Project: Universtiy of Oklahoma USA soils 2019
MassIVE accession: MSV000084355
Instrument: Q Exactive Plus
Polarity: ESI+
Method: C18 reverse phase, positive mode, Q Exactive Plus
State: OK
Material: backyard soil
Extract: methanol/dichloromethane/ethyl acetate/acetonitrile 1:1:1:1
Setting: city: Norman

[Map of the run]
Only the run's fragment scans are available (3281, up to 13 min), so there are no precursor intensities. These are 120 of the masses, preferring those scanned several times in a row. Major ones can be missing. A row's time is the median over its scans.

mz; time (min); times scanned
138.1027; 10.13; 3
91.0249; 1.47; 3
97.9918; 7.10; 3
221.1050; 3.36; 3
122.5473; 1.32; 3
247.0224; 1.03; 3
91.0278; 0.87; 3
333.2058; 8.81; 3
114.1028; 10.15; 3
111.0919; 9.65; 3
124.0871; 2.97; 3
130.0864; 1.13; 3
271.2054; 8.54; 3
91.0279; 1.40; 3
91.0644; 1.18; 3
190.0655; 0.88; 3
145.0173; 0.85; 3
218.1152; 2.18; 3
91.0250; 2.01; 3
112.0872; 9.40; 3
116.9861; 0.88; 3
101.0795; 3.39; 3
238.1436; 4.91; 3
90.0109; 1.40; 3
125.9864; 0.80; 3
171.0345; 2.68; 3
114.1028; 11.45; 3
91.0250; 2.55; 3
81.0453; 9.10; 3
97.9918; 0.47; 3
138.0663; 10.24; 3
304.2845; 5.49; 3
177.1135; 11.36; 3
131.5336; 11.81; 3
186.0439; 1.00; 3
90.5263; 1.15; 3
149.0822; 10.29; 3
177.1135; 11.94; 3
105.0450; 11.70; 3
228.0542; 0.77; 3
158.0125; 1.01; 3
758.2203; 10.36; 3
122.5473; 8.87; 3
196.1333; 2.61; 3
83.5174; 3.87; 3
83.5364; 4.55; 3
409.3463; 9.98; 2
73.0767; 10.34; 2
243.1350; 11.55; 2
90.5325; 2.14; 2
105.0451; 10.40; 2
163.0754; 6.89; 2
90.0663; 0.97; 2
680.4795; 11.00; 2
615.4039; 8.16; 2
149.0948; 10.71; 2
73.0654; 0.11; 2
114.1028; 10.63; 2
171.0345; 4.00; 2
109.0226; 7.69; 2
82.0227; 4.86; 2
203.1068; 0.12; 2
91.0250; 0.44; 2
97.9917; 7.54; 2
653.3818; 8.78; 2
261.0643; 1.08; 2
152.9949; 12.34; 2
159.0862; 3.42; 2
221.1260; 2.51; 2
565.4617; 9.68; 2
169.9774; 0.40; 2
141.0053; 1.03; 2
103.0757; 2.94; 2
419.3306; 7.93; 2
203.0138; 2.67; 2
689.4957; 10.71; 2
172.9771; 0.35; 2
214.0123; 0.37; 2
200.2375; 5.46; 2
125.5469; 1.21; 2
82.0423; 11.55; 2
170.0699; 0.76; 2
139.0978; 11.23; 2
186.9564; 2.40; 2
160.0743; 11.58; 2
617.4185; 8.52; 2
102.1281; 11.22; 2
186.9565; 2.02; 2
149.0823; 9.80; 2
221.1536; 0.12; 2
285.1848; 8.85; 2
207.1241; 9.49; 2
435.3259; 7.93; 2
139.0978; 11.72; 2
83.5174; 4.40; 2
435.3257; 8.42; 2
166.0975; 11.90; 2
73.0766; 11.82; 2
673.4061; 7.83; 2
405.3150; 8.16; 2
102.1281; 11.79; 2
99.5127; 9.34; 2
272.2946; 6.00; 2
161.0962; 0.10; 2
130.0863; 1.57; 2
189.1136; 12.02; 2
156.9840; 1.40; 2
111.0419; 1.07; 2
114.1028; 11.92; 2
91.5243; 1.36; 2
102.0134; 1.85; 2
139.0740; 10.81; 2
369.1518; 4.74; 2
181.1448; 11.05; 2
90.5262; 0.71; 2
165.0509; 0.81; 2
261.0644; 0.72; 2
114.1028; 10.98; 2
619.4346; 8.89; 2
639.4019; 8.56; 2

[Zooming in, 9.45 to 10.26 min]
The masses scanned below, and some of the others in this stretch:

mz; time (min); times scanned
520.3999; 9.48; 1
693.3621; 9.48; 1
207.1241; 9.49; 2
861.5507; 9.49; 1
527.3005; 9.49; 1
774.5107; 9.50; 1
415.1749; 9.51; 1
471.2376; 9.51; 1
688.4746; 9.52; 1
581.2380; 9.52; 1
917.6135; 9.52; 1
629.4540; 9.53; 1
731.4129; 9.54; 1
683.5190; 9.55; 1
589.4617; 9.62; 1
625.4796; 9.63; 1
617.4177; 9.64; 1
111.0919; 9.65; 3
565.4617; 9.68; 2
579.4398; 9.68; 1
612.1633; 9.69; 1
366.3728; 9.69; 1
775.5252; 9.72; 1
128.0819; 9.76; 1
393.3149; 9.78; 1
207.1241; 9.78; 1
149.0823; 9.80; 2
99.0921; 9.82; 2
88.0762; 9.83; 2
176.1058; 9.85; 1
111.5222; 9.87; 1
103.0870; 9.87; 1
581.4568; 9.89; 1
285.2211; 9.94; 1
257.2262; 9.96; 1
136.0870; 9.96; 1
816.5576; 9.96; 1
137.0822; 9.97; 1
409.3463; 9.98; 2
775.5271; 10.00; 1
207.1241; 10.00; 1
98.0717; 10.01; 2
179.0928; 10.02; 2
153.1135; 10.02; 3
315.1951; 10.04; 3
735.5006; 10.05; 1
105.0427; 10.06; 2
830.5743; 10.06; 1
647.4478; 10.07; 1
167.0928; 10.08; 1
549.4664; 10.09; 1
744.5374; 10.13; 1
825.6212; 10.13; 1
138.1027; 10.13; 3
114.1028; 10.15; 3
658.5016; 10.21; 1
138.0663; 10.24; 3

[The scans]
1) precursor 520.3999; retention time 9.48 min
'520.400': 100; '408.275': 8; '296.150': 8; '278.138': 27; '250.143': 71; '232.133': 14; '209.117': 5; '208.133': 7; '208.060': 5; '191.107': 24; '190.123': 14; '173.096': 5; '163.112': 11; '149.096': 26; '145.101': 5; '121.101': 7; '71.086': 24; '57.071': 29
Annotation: Ion formula probably C31H54NO5+.
Peaks: 57.071 = C4H9+ | 71.086 = C5H11+ | 121.101 = C9H13+ | 145.101 = C11H13+ | 149.096 = C10H13O+ | 163.112 = C11H15O+ | 173.096 = C12H13O+ | 190.123 = C12H16NO+ | 191.107 = C12H15O2+ | 208.060 = C10H10NO4+ | 208.133 = C12H18NO2+ | 209.117 = C12H17O3+ | 232.133 = C14H18NO2+ | 250.143 = C14H20NO3+ | 278.138 = C15H20NO4+ | 296.150 = C15H22NO5+ | 408.275 = C23H38NO5+ | 520.400 = C31H54NO5+ precursor

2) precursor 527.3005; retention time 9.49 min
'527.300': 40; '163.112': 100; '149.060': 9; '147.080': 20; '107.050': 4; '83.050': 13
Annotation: Formula only (level 4): ion C31H43O7+; adduct uncertain.
Peaks: 83.050 = C5H7O+ | 147.080 = C10H11O+ | 149.060 = C9H9O2+ | 163.112 = C11H15O+ | 527.300 = C31H43O7+ precursor

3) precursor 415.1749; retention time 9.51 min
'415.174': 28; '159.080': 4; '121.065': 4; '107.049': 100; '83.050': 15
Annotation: Formula only (level 4): ion C23H27O7+; adduct uncertain.
Peaks: 83.050 = C5H7O+ | 107.049 = C7H7O+ | 121.065 = C8H9O+ | 415.174 = C23H27O7+ precursor

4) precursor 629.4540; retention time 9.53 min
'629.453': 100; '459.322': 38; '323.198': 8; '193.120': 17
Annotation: Formula candidates: C40H62NaO4+ 0.11.

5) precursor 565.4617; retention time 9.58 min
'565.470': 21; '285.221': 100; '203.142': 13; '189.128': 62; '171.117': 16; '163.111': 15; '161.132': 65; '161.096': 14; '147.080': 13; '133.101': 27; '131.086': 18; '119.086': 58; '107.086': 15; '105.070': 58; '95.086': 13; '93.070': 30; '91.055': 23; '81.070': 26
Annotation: Ion formula probably C38H61O3+.
Peaks: 81.070 = C6H9+ | 91.055 = C7H7+ | 93.070 = C7H9+ | 95.086 = C7H11+ | 105.070 = C8H9+ | 107.086 = C8H11+ | 119.086 = C9H11+ | 131.086 = C10H11+ | 133.101 = C10H13+ | 147.080 = C10H11O+ | 161.096 = C11H13O+ | 161.132 = C12H17+ | 163.111 = C11H15O+ | 171.117 = C13H15+ | 189.128 = C13H17O+ | 285.221 = C20H29O+

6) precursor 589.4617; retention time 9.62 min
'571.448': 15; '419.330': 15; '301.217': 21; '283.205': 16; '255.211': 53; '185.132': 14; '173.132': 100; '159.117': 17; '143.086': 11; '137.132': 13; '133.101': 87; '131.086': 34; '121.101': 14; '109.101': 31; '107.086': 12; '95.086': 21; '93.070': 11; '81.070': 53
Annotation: Ion C40H61O3+, likely [M+H]+ of C40H60O3; structure open.
Peaks: 81.070 = C6H9+ | 93.070 = C7H9+ | 95.086 = C7H11+ | 107.086 = C8H11+ | 109.101 = C8H13+ | 121.101 = C9H13+ | 131.086 = C10H11+ | 133.101 = C10H13+ | 137.132 = C10H17+ | 143.086 = C11H11+ | 159.117 = C12H15+ | 173.132 = C13H17+ | 185.132 = C14H17+ | 255.211 = C19H27+ | 283.205 = C20H27O+ | 301.217 = C20H29O2+ | 419.330 = C30H43O+
Candidates for C40H60O3 [M+H]+, with the chance of each: CC(C)c1ccc2c(c1)CCC1C(C)(C(=O)OCC3(O)CC45CCC6C(C)(C)CCCC6(C)C4CCC3C5)CCCC21C (in silico) 15% | not listed 85%

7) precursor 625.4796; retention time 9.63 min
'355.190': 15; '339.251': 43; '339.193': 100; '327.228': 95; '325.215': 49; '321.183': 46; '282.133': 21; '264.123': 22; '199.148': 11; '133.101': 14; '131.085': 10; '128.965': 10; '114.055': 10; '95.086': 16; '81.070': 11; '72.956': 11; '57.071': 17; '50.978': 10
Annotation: Fragments with one fitting formula: 133.101 C10H13+, 131.085 C10H11+, 114.055 C5H8NO2+, 95.086 C7H11+, 81.070 C6H9+, 57.071 C4H9+.

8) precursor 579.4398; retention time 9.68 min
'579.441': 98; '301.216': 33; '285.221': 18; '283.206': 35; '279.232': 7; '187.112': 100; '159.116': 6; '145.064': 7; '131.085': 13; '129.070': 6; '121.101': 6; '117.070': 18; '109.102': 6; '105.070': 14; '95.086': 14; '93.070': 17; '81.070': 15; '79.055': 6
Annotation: Ion formula probably C38H59O4+.
Peaks: 79.055 = C6H7+ | 81.070 = C6H9+ | 93.070 = C7H9+ | 95.086 = C7H11+ | 105.070 = C8H9+ | 109.102 = C8H13+ | 117.070 = C9H9+ | 121.101 = C9H13+ | 129.070 = C10H9+ | 131.085 = C10H11+ | 145.064 = C10H9O+ | 159.116 = C12H15+ | 187.112 = C13H15O+ | 279.232 = C18H31O2+ | 283.206 = C20H27O+ | 285.221 = C20H29O+ | 301.216 = C20H29O2+ | 579.441 = C38H59O4+ precursor

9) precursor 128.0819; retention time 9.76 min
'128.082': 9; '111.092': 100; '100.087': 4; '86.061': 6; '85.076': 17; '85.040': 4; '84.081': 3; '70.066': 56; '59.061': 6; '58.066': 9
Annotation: Ion formula probably C5H10N3O+. Much of the strong signal is not assigned to this ion.

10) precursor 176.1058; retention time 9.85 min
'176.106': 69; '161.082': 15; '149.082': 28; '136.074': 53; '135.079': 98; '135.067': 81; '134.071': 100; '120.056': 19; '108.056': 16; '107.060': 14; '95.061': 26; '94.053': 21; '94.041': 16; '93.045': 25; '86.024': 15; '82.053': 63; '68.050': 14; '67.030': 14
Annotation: Fragments with one fitting formula: 134.071 C7H8N3+, 120.056 C6H6N3+, 107.060 C6H7N2+, 68.050 C4H6N+.

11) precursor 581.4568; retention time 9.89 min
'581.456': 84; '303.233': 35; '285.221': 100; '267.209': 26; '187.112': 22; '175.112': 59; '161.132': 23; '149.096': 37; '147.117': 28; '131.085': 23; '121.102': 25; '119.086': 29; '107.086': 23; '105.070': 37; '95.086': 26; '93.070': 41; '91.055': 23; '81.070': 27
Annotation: Ion formula probably C38H61O4+.
Peaks: 81.070 = C6H9+ | 91.055 = C7H7+ | 93.070 = C7H9+ | 95.086 = C7H11+ | 105.070 = C8H9+ | 107.086 = C8H11+ | 119.086 = C9H11+ | 121.102 = C9H13+ | 131.085 = C10H11+ | 147.117 = C11H15+ | 149.096 = C10H13O+ | 161.132 = C12H17+ | 175.112 = C12H15O+ | 187.112 = C13H15O+ | 285.221 = C20H29O+ | 303.233 = C20H31O2+ | 581.456 = C38H61O4+ precursor

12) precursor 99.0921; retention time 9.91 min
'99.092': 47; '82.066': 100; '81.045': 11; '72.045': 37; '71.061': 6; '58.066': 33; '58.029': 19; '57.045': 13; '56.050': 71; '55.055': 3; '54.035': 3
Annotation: Composition C5H11N2+; not identified further.
Peaks: 56.050 = C3H6N+ loss of C2H5N | 57.045 = C2H5N2+ loss of C3H6 | 58.066 = C3H8N+ loss of C2H3N | 71.061 = C3H7N2+ loss of C2H4 | 82.066 = C5H8N+ loss of NH3 | 99.092 = C5H11N2+ precursor

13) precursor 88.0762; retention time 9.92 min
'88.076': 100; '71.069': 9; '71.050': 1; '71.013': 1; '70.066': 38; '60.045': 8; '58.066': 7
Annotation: Ion C4H10NO+, likely [M+H]+ of C4H9NO; structure open.
Peaks: 58.066 = C3H8N+ loss of CH2O | 60.045 = C2H6NO+ loss of C2H4 | 70.066 = C4H8N+ loss of H2O | 88.076 = C4H10NO+ precursor
Candidates for C4H9NO [M+H]+, with the chance of each: 2-(1-Aziridinyl)ethanol, OCCN1CC1 9% | pyrrolidin-3-ol, OC1CCNC1 4% | not listed 87%

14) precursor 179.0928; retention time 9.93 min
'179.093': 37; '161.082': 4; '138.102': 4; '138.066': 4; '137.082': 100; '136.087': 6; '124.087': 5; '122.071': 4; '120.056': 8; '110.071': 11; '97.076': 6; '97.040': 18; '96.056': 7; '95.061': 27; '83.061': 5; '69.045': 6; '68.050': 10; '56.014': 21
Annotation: Composition C8H11N4O+; not identified further.
Peaks: 56.014 = C2H2NO+ | 68.050 = C4H6N+ | 69.045 = C3H5N2+ | 83.061 = C4H7N2+ loss of C4H4N2O | 95.061 = C5H7N2+ loss of C3H4N2O | 96.056 = C4H6N3+ loss of C4H5NO | 97.040 = C4H5N2O+ loss of C4H6N2 | 97.076 = C5H9N2+ loss of C3H2N2O | 110.071 = C5H8N3+ loss of C3H3NO | 120.056 = C6H6N3+ loss of C2H5NO | 122.071 = C6H8N3+ loss of C2H3NO | 124.087 = C6H10N3+ loss of C2HNO | 136.087 = C7H10N3+ loss of HNCO | 137.082 = C6H9N4+ loss of C2H2O | 138.066 = C6H8N3O+ loss of C2H3N | 179.093 = C8H11N4O+ precursor

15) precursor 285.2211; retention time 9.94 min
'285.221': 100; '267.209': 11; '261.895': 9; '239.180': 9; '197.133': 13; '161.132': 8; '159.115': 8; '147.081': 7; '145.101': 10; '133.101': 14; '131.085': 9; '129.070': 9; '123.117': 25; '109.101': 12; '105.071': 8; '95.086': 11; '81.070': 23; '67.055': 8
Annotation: Composition C20H29O+; not identified further.
Peaks: 67.055 = C5H7+ | 81.070 = C6H9+ | 95.086 = C7H11+ | 105.071 = C8H9+ | 109.101 = C8H13+ | 123.117 = C9H15+ | 129.070 = C10H9+ | 131.085 = C10H11+ | 133.101 = C10H13+ | 145.101 = C11H13+ | 147.081 = C10H11O+ | 161.132 = C12H17+ | 197.133 = C15H17+ loss of C5H12O | 239.180 = C18H23+ loss of C2H6O | 285.221 = C20H29O+ precursor

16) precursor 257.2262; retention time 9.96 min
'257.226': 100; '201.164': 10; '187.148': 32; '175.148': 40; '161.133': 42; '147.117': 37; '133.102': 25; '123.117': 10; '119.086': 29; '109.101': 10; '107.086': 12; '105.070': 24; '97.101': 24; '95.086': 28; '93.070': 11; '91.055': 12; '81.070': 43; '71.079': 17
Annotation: Ion formula probably C19H29+. This spectrum alone may not be enough to confirm it.
Peaks: 81.070 = C6H9+ | 91.055 = C7H7+ | 93.070 = C7H9+ | 95.086 = C7H11+ | 97.101 = C7H13+ | 105.070 = C8H9+ | 107.086 = C8H11+ | 109.101 = C8H13+ | 119.086 = C9H11+ | 123.117 = C9H15+ | 133.102 = C10H13+ | 147.117 = C11H15+ | 161.133 = C12H17+ loss of C7H12 | 175.148 = C13H19+ loss of C6H10 | 187.148 = C14H19+ loss of C5H10 | 201.164 = C15H21+ loss of C4H8 | 257.226 = C19H29+ precursor

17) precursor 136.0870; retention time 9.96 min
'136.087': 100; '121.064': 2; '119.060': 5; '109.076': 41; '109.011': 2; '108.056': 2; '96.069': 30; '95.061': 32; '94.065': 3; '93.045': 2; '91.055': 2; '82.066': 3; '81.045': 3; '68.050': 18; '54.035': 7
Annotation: Composition C7H10N3+; not identified further.
Peaks: 54.035 = C3H4N+ loss of C4H6N2 | 68.050 = C4H6N+ loss of C3H4N2 | 81.045 = C4H5N2+ loss of C3H5N | 82.066 = C5H8N+ loss of C2H2N2 | 93.045 = C5H5N2+ loss of C2H5N | 94.065 = C6H8N+ loss of CH2N2 | 95.061 = C5H7N2+ loss of C2H3N | 108.056 = C5H6N3+ loss of C2H4 | 109.076 = C6H9N2+ loss of HCN | 119.060 = C7H7N2+ loss of NH3 | 136.087 = C7H10N3+ precursor

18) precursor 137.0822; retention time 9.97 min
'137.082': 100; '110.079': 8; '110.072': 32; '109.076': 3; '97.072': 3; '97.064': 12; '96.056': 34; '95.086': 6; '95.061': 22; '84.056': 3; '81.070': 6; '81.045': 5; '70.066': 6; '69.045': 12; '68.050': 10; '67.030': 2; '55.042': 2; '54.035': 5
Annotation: Composition C6H9N4+; not identified further.
Peaks: 54.035 = C3H4N+ loss of C3H5N3 | 67.030 = C3H3N2+ loss of C3H6N2 | 68.050 = C4H6N+ loss of C2H3N3 | 69.045 = C3H5N2+ loss of C3H4N2 | 70.066 = C4H8N+ loss of C2HN3 | 81.045 = C4H5N2+ loss of C2H4N2 | 84.056 = C3H6N3+ loss of C3H3N | 95.061 = C5H7N2+ loss of CH2N2 | 96.056 = C4H6N3+ loss of C2H3N | 110.072 = C5H8N3+ loss of HCN | 137.082 = C6H9N4+ precursor

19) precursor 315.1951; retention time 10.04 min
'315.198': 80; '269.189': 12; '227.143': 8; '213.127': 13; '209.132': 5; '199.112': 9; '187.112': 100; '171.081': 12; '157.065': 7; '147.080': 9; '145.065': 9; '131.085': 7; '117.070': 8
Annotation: Neutral formula C20H26O3 ([M+H]+); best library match 1,4a-dimethyl-9-oxo-7-propan-2-yl-3,4,10,10a-tetrahydro-2H-phenanthrene-1-carboxylic acid, SMILES CC(C)c1ccc2c(c1)C(=O)CC1C(C)(C(=O)O)CCCC21C.
Peaks: 117.070 = C9H9+ | 131.085 = C10H11+ | 145.065 = C10H9O+ | 147.080 = C10H11O+ | 157.065 = C11H9O+ | 171.081 = C12H11O+ | 187.112 = C13H15O+ | 199.112 = C14H15O+ | 209.132 = C16H17+ | 213.127 = C15H17O+ | 227.143 = C16H19O+ loss of C4H8O2 | 269.189 = C19H25O+ loss of CH2O2 | 315.198 = C20H27O3+ precursor

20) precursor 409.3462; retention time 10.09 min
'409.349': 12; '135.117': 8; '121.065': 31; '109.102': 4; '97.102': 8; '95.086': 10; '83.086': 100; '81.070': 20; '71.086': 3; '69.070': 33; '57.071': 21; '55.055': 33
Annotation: Composition C29H45O+; not identified further.
Peaks: 55.055 = C4H7+ | 57.071 = C4H9+ | 69.070 = C5H9+ | 81.070 = C6H9+ | 83.086 = C6H11+ | 95.086 = C7H11+ | 97.102 = C7H13+ | 109.102 = C8H13+ | 121.065 = C8H9O+ | 135.117 = C10H15+ | 409.349 = C29H45O+ precursor

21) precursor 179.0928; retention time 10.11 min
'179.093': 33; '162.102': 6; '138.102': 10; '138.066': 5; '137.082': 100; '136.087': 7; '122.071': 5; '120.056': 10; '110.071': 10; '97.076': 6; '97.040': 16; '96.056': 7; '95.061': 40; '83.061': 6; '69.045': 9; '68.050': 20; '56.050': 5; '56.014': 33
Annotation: Composition C8H11N4O+; not identified further.
Peaks: 56.014 = C2H2NO+ | 56.050 = C3H6N+ | 68.050 = C4H6N+ | 69.045 = C3H5N2+ | 83.061 = C4H7N2+ loss of C4H4N2O | 95.061 = C5H7N2+ loss of C3H4N2O | 96.056 = C4H6N3+ loss of C4H5NO | 97.040 = C4H5N2O+ loss of C4H6N2 | 97.076 = C5H9N2+ loss of C3H2N2O | 110.071 = C5H8N3+ loss of C3H3NO | 120.056 = C6H6N3+ loss of C2H5NO | 122.071 = C6H8N3+ loss of C2H3NO | 136.087 = C7H10N3+ loss of HNCO | 137.082 = C6H9N4+ loss of C2H2O | 138.066 = C6H8N3O+ loss of C2H3N | 179.093 = C8H11N4O+ precursor

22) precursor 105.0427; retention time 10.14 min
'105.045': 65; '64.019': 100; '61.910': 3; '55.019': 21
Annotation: Ion formula probably C6H5N2+.
Peaks: 64.019 = C4H2N+ loss of C2H3N | 105.045 = C6H5N2+ precursor

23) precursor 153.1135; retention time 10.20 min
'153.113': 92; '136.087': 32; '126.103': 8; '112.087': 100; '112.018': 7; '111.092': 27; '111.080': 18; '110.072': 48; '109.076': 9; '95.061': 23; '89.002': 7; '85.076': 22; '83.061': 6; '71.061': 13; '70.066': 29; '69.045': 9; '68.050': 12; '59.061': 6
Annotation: Composition C7H13N4+; not identified further.
Peaks: 59.061 = C2H7N2+ loss of C5H6N2 | 68.050 = C4H6N+ loss of C3H7N3 | 69.045 = C3H5N2+ loss of C4H8N2 | 70.066 = C4H8N+ loss of C3H5N3 | 71.061 = C3H7N2+ loss of C4H6N2 | 83.061 = C4H7N2+ loss of C3H6N2 | 85.076 = C4H9N2+ loss of C3H4N2 | 95.061 = C5H7N2+ loss of C2H6N2 | 109.076 = C6H9N2+ loss of CH4N2 | 110.072 = C5H8N3+ loss of C2H5N | 111.092 = C6H11N2+ loss of CH2N2 | 112.087 = C5H10N3+ loss of C2H3N | 126.103 = C6H12N3+ loss of HCN | 136.087 = C7H10N3+ loss of NH3 | 153.113 = C7H13N4+ precursor

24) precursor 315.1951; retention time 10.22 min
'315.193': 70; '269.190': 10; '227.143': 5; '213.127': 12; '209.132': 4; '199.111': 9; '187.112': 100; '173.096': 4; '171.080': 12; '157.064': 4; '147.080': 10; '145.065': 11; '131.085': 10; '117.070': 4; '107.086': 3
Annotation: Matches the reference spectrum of 1,4a-dimethyl-9-oxo-7-propan-2-yl-3,4,10,10a-tetrahydro-2H-phenanthrene-1-carboxylic acid. Formula C20H26O3, ion [M+H]+, structure CC(C)c1ccc2c(c1)C(=O)CC1C(C)(C(=O)O)CCCC21C. Regioisomers cannot be ruled out by MS2.
Peaks: 107.086 = C8H11+ | 117.070 = C9H9+ | 131.085 = C10H11+ | 145.065 = C10H9O+ | 147.080 = C10H11O+ | 157.064 = C11H9O+ | 171.080 = C12H11O+ | 173.096 = C12H13O+ | 187.112 = C13H15O+ | 199.111 = C14H15O+ | 213.127 = C15H17O+ | 227.143 = C16H19O+ loss of C4H8O2 | 269.190 = C19H25O+ loss of CH2O2 | 315.193 = C20H27O3+ precursor

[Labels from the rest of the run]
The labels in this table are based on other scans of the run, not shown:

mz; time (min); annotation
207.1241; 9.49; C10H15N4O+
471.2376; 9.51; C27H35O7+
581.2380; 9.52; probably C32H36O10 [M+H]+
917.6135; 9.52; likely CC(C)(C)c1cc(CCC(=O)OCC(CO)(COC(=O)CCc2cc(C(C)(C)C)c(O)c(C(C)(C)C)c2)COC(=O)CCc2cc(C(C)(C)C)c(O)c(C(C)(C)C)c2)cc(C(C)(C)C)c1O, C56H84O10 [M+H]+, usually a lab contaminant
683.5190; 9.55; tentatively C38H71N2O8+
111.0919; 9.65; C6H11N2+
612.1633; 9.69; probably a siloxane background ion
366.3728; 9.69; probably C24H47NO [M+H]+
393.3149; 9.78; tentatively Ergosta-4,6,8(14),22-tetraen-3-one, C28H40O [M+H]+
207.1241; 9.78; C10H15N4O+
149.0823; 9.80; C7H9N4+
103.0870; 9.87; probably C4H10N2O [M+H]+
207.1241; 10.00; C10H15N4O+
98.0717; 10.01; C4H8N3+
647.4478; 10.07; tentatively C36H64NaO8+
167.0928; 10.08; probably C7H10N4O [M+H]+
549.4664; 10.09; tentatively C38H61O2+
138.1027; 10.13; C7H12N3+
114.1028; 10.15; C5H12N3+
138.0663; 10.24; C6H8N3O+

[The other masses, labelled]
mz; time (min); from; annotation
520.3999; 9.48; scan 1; tentatively C31H54NO5+
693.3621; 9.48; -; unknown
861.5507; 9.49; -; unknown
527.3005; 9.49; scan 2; C31H43O7+
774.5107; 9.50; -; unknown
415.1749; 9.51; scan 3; C23H27O7+
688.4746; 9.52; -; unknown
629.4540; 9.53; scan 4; unknown
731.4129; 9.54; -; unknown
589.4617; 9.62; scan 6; probably C40H60O3 [M+H]+
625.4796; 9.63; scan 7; unknown
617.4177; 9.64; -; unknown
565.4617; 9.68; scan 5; tentatively C38H61O3+
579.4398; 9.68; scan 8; tentatively C38H59O4+
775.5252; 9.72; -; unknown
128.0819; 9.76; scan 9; tentatively C5H10N3O+ (the spectrum may be mixed)
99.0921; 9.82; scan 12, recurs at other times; C5H11N2+ (perhaps background, or a peak's tail)
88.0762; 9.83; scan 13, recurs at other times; probably C4H9NO [M+H]+ (perhaps background, or a peak's tail)
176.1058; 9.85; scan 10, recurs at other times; unknown (perhaps background, or a peak's tail)
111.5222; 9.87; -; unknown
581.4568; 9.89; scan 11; tentatively C38H61O4+
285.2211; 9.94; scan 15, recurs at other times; C20H29O+ (perhaps background, or a peak's tail)
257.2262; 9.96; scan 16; tentatively C19H29+
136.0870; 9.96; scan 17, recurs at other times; C7H10N3+ (perhaps background, or a peak's tail)
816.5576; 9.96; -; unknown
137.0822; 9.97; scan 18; C6H9N4+
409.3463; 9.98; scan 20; C29H45O+
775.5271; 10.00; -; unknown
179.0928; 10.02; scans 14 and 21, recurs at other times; C8H11N4O+ (perhaps background, or a peak's tail)
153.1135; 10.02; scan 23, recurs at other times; C7H13N4+ (perhaps background, or a peak's tail)
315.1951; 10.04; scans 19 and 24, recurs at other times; putatively 1,4a-dimethyl-9-oxo-7-propan-2-yl-3,4,10,10a-tetrahydro-2H-phenanthrene-1-carboxylic acid, C20H26O3 [M+H]+ (perhaps background, or a peak's tail)
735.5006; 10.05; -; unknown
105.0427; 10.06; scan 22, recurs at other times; tentatively C6H5N2+ (perhaps background, or a peak's tail)
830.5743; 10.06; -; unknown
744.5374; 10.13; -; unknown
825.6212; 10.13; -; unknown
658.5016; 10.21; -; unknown